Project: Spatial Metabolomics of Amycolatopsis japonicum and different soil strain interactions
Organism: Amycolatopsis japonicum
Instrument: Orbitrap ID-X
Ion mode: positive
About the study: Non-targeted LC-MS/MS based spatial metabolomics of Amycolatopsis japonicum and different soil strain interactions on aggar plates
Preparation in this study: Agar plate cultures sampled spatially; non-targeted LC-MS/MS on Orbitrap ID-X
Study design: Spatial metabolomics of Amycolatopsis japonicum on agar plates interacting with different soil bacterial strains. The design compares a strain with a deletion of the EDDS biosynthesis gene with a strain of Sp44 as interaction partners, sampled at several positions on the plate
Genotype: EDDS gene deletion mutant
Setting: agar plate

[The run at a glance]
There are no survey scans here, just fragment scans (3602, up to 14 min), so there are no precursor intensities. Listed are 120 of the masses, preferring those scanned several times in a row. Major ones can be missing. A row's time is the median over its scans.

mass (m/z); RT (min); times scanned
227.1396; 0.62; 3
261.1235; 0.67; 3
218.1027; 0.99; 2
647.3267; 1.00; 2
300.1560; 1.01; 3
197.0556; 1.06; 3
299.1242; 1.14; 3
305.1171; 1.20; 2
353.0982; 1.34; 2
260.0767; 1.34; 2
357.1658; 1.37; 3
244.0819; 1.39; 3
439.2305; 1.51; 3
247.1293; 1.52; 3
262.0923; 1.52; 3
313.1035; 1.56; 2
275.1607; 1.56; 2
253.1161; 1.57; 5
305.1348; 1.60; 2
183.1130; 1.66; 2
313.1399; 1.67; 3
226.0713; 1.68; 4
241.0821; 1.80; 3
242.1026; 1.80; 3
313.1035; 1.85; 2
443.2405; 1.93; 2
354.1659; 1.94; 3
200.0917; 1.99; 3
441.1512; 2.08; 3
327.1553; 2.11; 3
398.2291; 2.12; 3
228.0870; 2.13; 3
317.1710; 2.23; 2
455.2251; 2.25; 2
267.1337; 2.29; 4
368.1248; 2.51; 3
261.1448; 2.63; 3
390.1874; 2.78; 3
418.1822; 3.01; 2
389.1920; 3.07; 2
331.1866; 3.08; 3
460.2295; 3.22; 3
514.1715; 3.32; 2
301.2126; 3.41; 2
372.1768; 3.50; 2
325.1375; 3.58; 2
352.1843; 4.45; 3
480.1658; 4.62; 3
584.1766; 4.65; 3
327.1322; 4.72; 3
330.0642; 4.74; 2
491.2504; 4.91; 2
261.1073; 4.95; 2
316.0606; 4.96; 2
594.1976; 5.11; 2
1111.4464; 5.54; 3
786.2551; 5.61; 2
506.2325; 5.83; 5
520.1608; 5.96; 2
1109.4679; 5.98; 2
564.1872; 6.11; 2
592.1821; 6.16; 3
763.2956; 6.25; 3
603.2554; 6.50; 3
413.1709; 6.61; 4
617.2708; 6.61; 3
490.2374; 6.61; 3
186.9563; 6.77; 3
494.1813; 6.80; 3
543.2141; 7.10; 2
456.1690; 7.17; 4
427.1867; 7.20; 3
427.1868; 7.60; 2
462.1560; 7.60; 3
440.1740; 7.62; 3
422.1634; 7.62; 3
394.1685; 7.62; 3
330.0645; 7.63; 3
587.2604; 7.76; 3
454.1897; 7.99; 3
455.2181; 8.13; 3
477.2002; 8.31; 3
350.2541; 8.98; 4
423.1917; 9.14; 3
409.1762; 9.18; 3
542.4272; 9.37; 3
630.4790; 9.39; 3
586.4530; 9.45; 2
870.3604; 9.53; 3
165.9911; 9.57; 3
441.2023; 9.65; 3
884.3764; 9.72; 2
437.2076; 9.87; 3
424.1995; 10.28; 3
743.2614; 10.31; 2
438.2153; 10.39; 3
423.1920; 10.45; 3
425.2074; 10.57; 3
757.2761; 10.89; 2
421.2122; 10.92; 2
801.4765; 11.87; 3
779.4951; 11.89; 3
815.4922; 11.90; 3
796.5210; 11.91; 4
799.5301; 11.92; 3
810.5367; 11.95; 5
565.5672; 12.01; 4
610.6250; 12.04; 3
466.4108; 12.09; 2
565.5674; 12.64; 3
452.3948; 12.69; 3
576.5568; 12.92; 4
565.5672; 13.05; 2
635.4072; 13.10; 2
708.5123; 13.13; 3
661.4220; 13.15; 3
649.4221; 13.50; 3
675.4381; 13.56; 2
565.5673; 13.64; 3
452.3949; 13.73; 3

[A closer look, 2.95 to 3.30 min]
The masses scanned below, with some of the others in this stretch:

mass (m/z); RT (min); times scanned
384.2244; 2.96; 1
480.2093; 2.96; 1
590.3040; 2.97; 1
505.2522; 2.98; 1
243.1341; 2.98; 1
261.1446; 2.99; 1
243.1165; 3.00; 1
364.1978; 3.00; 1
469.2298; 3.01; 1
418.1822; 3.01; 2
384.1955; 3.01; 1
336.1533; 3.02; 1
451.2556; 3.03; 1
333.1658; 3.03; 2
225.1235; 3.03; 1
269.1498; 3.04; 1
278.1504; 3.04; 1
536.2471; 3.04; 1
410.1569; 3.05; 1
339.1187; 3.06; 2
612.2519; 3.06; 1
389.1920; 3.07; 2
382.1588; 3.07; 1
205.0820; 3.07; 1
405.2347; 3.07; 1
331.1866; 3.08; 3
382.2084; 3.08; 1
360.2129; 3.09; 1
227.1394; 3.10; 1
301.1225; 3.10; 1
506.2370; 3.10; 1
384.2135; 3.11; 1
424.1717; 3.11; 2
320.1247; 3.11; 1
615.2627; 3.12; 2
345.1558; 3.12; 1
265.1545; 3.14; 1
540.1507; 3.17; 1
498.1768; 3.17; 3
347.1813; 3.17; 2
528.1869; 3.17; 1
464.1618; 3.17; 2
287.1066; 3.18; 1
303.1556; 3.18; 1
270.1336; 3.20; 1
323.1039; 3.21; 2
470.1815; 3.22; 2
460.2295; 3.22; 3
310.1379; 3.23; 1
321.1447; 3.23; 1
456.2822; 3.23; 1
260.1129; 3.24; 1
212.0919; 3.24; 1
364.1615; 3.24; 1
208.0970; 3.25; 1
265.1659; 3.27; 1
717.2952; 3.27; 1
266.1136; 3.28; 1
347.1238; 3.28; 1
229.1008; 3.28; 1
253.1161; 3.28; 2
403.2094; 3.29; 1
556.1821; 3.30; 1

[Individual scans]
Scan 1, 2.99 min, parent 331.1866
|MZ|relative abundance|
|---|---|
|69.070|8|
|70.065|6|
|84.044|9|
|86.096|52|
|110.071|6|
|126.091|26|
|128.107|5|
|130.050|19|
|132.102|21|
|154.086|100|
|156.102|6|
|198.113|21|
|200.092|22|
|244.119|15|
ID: Peaks explained: 200.092 C9H14NO4+, 198.113 C10H16NO3+, 154.086 C8H12NO2+, 132.102 C6H14NO2+, 126.091 C7H12NO+, 86.096 C5H12N+. Ion C15H27N2O6+, likely [M+H]+ of C15H26N2O6; structure open. Likely class: Carboxylic acids and derivatives.

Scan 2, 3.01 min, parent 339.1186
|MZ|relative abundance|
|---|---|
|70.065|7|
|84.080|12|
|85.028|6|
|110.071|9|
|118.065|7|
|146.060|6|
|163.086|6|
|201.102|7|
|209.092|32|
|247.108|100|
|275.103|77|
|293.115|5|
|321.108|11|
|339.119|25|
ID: Fragment formulas: 321.108 C15H17N2O6+, 275.103 C14H15N2O4+, 247.108 C13H15N2O3+, 209.092 C10H13N2O3+, 118.065 C8H8N+, 84.080 C5H10N+. Ion C15H19N2O7+, likely [M+H]+ of C15H18N2O7; structure open. Likely class: Carboxylic acids and derivatives.

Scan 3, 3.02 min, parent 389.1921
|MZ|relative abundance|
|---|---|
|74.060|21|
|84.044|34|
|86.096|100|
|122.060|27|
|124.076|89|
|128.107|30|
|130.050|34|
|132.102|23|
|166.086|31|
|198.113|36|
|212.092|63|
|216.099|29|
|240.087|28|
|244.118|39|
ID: Fragment formulas: 124.076 C7H10NO+, 86.096 C5H12N+. Ion C17H29N2O8+, likely [M+H]+ of C17H28N2O8; structure open. Likely class: Carboxylic acids and derivatives.

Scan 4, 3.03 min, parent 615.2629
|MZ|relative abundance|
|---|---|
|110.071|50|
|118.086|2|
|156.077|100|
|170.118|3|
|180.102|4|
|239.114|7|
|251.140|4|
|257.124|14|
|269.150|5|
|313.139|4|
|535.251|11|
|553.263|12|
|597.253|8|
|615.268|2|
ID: Fragments: 597.253 C25H37N6O11+, 553.263 C24H37N6O9+, 257.124 C10H17N4O4+, 239.114 C10H15N4O3+, 156.077 C6H10N3O2+, 110.071 C5H8N3+. Tentative composition C25H39N6O12+.

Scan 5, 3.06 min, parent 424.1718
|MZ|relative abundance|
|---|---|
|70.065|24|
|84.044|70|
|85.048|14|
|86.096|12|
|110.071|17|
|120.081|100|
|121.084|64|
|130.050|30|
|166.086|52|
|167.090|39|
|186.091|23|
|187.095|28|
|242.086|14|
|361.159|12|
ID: Fragments: 166.086 C9H12NO2+, 120.081 C8H10N+, 84.044 C4H6NO+. Ion C19H26N3O8+, likely [M+H]+ of C19H25N3O8; structure open. Likely class: Carboxylic acids and derivatives.
Candidates for C19H25N3O8 [M+H]+, with the chance of each:
  Glu-Phe-Glu, NC(CCC(=O)O)C(=O)NC(Cc1ccccc1)C(=O)NC(CCC(=O)O)C(=O)O: 0.08
  Glu-Glu-Phe, NC(CCC(=O)O)C(=O)NC(CCC(=O)O)C(=O)NC(Cc1ccccc1)C(=O)O: 0.05
  other: 0.87

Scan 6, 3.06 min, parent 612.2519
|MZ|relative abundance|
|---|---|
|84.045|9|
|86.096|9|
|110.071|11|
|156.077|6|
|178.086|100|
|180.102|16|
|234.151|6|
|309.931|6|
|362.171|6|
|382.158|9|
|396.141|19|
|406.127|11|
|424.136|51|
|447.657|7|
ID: Small ions: 156.077 C6H10N3O2+, 110.071 C5H8N3+, 86.096 C5H12N+, 84.045 C4H6NO+. Formula: undetermined. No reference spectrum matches.

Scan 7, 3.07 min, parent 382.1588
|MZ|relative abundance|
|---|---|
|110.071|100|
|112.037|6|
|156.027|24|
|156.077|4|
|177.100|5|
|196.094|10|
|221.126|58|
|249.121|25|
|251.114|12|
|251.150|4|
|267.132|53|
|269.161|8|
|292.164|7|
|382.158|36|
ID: Tentative composition C15H25N3NaO7+. This ion alone may not settle the call.

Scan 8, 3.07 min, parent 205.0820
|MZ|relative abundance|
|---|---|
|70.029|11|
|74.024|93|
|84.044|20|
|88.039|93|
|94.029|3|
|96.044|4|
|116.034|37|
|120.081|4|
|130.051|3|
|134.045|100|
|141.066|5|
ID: Fragments: 134.045 C4H8NO4+, 88.039 C3H6NO2+. Ion C7H13N2O5+, likely [M+H]+ of C7H12N2O5; structure open. Likely class: Carboxylic acids and derivatives.
Candidates for C7H12N2O5 [M+H]+, with the chance of each:
  Ala-asp, CC(N)C(=O)NC(CC(=O)O)C(=O)O: 0.28
  other: 0.72

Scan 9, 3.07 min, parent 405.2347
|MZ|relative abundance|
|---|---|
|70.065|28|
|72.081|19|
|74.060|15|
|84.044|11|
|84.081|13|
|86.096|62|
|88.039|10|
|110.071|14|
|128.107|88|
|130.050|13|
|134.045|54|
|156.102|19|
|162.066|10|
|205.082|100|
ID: Ion C17H33N4O7+, likely [M+H]+ of C17H32N4O7; structure open.

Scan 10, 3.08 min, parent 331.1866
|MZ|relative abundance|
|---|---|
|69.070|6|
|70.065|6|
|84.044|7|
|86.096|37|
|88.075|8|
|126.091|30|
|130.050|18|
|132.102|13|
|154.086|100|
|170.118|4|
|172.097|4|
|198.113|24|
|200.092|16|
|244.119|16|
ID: Fragments: 200.092 C9H14NO4+, 198.113 C10H16NO3+, 154.086 C8H12NO2+, 130.050 C5H8NO3+, 126.091 C7H12NO+, 86.096 C5H12N+. Ion C15H27N2O6+, likely [M+H]+ of C15H26N2O6; structure open. Likely class: Carboxylic acids and derivatives.

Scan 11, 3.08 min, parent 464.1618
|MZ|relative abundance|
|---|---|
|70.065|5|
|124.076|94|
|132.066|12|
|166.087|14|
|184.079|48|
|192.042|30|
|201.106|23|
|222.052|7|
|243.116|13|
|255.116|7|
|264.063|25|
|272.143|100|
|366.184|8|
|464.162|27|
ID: Small ions: 166.087 C9H12NO2+, 132.066 C5H10NO3+, 124.076 C7H10NO+, 70.065 C4H8N+. Formula candidates: C23H27N3NaO4S+, score 0.13. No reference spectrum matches.

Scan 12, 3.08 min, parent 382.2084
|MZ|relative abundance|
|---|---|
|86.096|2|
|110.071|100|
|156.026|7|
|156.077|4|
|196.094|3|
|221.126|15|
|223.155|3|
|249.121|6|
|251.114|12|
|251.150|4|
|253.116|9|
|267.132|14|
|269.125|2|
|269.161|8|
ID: Peaks explained: 269.161 C12H21N4O3+, 251.114 C11H15N4O3+, 110.071 C5H8N3+. Ion C17H28N5O5+, likely [M+H]+ of C17H27N5O5; structure open.

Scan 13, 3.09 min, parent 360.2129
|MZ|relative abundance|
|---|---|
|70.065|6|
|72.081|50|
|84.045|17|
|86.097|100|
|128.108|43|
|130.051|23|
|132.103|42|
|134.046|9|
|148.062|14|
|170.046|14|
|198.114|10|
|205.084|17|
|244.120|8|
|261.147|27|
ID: Ion C16H30N3O6+, likely [M+H]+ of C16H29N3O6; structure open. This scan alone may not settle the call.

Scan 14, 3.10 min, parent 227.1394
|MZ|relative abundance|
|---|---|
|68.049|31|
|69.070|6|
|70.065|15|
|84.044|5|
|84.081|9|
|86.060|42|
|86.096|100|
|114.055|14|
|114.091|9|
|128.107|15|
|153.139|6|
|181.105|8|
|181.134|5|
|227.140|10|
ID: Characteristic ions: 86.096 leucine/isoleucine immonium. [M+H]+ of C11H18N2O3. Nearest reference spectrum cyclo(L-Leu-L-4-Hyp), CC(C)CC1NC(=O)C2CC(O)CN2C1=O; the fit is partial, so an isomer is as likely. (Organic acids and derivatives > Carboxylic acids and derivatives)

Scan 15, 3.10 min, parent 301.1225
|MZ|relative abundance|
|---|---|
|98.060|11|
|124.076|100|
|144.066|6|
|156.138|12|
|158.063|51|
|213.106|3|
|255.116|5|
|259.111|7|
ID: Fragment formulas: 158.063 C7H12NOS+, 124.076 C7H10NO+. Ion C13H21N2O4S+, likely [M+H]+ of C13H20N2O4S; structure open. Likely class: Carboxylic acids and derivatives.

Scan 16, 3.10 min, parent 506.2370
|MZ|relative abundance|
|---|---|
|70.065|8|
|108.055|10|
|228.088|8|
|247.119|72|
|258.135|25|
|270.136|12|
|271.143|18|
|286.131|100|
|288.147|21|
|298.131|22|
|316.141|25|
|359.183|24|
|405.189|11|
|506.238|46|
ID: Small ions: 108.055 C5H6N3+, 70.065 C4H8N+. Formula: undetermined. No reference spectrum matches.

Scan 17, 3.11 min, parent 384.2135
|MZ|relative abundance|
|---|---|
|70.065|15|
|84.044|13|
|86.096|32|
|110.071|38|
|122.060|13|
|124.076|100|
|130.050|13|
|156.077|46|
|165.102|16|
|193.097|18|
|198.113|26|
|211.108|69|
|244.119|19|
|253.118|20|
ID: Tentative composition C18H30N3O6+.

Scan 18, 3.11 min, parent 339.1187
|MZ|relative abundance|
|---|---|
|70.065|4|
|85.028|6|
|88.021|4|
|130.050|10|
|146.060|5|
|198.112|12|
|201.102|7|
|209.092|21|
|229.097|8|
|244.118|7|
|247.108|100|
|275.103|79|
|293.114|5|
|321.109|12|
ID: Assigned ions: 275.103 C14H15N2O4+, 247.108 C13H15N2O3+. Ion C15H19N2O7+, likely [M+H]+ of C15H18N2O7; structure open. Likely class: Carboxylic acids and derivatives.

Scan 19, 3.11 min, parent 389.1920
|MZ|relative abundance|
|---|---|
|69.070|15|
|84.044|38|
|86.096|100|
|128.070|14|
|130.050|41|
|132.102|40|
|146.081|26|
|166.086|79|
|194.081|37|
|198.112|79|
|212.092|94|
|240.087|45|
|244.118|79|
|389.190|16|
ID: Assigned ions: 244.118 C11H18NO5+, 240.087 C11H14NO5+, 212.092 C10H14NO4+, 198.112 C10H16NO3+, 166.086 C9H12NO2+, 86.096 C5H12N+. Ion C17H29N2O8+, likely [M+H]+ of C17H28N2O8; structure open. Likely class: Carboxylic acids and derivatives.

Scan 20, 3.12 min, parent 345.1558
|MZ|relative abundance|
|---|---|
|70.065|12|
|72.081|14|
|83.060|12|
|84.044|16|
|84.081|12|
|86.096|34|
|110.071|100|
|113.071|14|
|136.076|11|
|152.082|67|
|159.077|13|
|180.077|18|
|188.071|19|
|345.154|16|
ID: Assigned product ions: 188.071 C11H10NO2+, 180.077 C8H10N3O2+, 152.082 C7H10N3O+, 110.071 C5H8N3+, 86.096 C5H12N+, 84.044 C4H6NO+. Ion C17H21N4O4+, likely [M+H]+ of C17H20N4O4; structure open. Likely class: Carboxylic acids and derivatives.
Candidates for C17H20N4O4 [M+H]+, with the chance of each:
  CC(=O)NC(Cc1cnc[nH]1)C(=O)NC(Cc1ccccc1)C(=O)O: 0.38
  other: 0.62

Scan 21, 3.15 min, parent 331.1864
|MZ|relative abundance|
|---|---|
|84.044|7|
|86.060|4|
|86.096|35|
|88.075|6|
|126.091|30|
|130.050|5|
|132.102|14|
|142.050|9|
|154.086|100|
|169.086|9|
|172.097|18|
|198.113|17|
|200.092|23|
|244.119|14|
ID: Fragments: 200.092 C9H14NO4+, 198.113 C10H16NO3+, 172.097 C8H14NO3+, 154.086 C8H12NO2+, 126.091 C7H12NO+, 86.096 C5H12N+. Ion C15H27N2O6+, likely [M+H]+ of C15H26N2O6; structure open. Likely class: Carboxylic acids and derivatives.

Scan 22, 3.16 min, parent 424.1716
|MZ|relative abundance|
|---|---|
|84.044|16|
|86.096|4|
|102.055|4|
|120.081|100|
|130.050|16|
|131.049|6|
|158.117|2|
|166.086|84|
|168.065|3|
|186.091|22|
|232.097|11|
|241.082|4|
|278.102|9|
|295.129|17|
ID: Ion C19H26N3O8+, likely [M+H]+ of C19H25N3O8; structure open. Likely class: Carboxylic acids and derivatives.
Candidates for C19H25N3O8 [M+H]+, with the chance of each:
  NC(CCC(=O)NC(CCC(=O)NC(Cc1ccccc1)C(=O)O)C(=O)O)C(=O)O (in silico): 0.17
  NC(CCC(=O)NC(CCC(=O)O)C(=O)NC(Cc1ccccc1)C(=O)O)C(=O)O (in silico): 0.03
  other: 0.80

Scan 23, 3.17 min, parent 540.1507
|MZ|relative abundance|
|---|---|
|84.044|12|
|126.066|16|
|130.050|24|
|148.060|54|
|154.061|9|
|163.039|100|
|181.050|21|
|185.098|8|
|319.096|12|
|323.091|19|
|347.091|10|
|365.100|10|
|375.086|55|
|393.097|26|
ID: Small ions: 154.061 C6H8N3O2+, 148.060 C5H10NO4+, 130.050 C5H8NO3+, 126.066 C5H8N3O+, 84.044 C4H6NO+. Formula: undetermined. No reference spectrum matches.

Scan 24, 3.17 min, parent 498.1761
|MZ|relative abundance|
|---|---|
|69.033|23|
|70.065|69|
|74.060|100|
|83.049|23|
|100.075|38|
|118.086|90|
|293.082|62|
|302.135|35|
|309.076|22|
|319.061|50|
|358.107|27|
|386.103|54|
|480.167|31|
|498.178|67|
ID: Peaks explained: 118.086 C5H12NO2+, 74.060 C3H8NO+. Ion C26H28NO9+, likely [M+H]+ of C26H27NO9; structure open.

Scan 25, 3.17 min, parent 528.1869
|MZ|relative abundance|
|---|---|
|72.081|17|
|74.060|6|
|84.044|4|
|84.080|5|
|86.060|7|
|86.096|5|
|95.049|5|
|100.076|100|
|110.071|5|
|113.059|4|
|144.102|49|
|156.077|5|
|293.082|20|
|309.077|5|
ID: Peaks explained: 293.082 C18H13O4+, 144.102 C7H14NO2+, 100.076 C5H10NO+, 72.081 C4H10N+. Ion C27H30NO10+, likely [M+H]+ of C27H29NO10; structure open. Likely class: Anthracyclines.
Candidates for C27H29NO10 [M+H]+, with the chance of each:
  COC1C(N)CC(OC2CC(O)(C(=O)CO)Cc3c(O)c4c(c(O)c32)C(=O)c2ccccc2C4=O)OC1C: 0.37
  other: 0.63

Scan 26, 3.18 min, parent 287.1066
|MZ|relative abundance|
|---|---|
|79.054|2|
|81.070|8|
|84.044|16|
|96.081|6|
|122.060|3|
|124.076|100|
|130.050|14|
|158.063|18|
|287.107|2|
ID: Neutral losses: C5H7NO3 to 158.063. Fragment formulas: 158.063 C7H12NOS+, 130.050 C5H8NO3+, 124.076 C7H10NO+, 96.081 C6H10N+, 84.044 C4H6NO+, 81.070 C6H9+. Ion C12H19N2O4S+, likely [M+H]+ of C12H18N2O4S; structure open. Likely class: Carboxylic acids and derivatives.
Candidates for C12H18N2O4S [M+H]+, with the chance of each:
  O=CNC(CCSC1CC(=O)N2CCCC12)C(=O)O (in silico): 0.10
  other: 0.90

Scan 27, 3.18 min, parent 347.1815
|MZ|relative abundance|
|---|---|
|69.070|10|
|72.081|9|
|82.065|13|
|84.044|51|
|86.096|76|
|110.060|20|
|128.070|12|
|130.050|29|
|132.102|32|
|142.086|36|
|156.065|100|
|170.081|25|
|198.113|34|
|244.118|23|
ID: Ion C15H27N2O7+, likely [M+H]+ of C15H26N2O7; structure open. Likely class: Carboxylic acids and derivatives.

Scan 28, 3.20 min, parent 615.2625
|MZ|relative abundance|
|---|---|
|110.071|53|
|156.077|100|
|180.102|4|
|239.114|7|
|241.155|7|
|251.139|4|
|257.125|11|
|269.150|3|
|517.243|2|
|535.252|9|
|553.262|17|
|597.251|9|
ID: Fragment formulas: 156.077 C6H10N3O2+, 110.071 C5H8N3+. Tentative composition C25H39N6O12+.

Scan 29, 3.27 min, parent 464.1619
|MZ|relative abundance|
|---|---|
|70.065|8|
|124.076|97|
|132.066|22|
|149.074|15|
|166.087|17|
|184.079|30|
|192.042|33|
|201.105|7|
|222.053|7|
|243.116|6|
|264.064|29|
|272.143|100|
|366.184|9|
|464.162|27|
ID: Small ions: 166.087 C9H12NO2+, 132.066 C5H10NO3+, 124.076 C7H10NO+, 70.065 C4H8N+. Formula: undetermined. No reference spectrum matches.

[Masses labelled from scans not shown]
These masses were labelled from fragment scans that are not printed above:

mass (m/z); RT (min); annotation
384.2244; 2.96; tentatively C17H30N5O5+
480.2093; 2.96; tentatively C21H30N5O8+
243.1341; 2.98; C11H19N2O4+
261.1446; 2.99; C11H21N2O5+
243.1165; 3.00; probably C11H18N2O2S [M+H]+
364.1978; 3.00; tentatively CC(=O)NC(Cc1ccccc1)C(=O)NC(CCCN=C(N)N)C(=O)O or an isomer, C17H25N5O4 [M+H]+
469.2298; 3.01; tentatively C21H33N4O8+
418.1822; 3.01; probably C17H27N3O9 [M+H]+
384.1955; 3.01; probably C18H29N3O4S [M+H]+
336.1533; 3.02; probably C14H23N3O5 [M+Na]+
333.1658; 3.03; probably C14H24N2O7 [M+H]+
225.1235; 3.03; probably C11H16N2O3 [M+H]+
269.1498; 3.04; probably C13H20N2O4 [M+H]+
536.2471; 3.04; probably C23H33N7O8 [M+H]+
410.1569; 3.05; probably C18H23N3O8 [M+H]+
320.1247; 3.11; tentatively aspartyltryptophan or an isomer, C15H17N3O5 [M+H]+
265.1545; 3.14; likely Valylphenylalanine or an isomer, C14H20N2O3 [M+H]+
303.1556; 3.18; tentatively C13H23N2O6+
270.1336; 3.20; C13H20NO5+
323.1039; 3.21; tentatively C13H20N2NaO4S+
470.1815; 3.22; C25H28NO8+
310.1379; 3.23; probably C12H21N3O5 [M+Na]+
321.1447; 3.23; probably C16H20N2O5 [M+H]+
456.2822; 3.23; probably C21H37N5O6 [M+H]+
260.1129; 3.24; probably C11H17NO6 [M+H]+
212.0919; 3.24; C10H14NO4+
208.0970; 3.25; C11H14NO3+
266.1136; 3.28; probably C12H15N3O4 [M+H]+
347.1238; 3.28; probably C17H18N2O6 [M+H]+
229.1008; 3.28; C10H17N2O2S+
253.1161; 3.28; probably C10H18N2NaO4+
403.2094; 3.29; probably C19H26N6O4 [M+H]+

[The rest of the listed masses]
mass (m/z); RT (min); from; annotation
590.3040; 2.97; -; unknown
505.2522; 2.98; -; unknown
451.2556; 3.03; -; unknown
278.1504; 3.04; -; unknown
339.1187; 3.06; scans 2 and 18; probably C15H18N2O7 [M+H]+
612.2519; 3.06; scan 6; unknown
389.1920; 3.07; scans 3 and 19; probably C17H28N2O8 [M+H]+
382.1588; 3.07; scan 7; tentatively C15H25N3NaO7+
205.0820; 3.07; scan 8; probably C7H12N2O5 [M+H]+
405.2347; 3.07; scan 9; probably C17H32N4O7 [M+H]+
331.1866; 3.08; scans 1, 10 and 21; probably C15H26N2O6 [M+H]+
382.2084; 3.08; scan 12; probably C17H27N5O5 [M+H]+
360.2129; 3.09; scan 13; probably C16H29N3O6 [M+H]+
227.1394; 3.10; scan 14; tentatively cyclo(L-Leu-L-4-Hyp) or an isomer, C11H18N2O3 [M+H]+
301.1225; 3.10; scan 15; probably C13H20N2O4S [M+H]+
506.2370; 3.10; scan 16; unknown
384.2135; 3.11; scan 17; tentatively C18H30N3O6+
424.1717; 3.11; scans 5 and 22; probably C19H25N3O8 [M+H]+
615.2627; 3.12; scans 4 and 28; tentatively C25H39N6O12+
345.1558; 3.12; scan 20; probably C17H20N4O4 [M+H]+
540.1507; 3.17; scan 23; unknown
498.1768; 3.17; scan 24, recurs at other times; probably C26H27NO9 [M+H]+ (perhaps background, or a peak's tail)
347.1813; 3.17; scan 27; probably C15H26N2O7 [M+H]+
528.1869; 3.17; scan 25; probably C27H29NO10 [M+H]+
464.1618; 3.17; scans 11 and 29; unknown
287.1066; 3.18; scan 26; probably C12H18N2O4S [M+H]+
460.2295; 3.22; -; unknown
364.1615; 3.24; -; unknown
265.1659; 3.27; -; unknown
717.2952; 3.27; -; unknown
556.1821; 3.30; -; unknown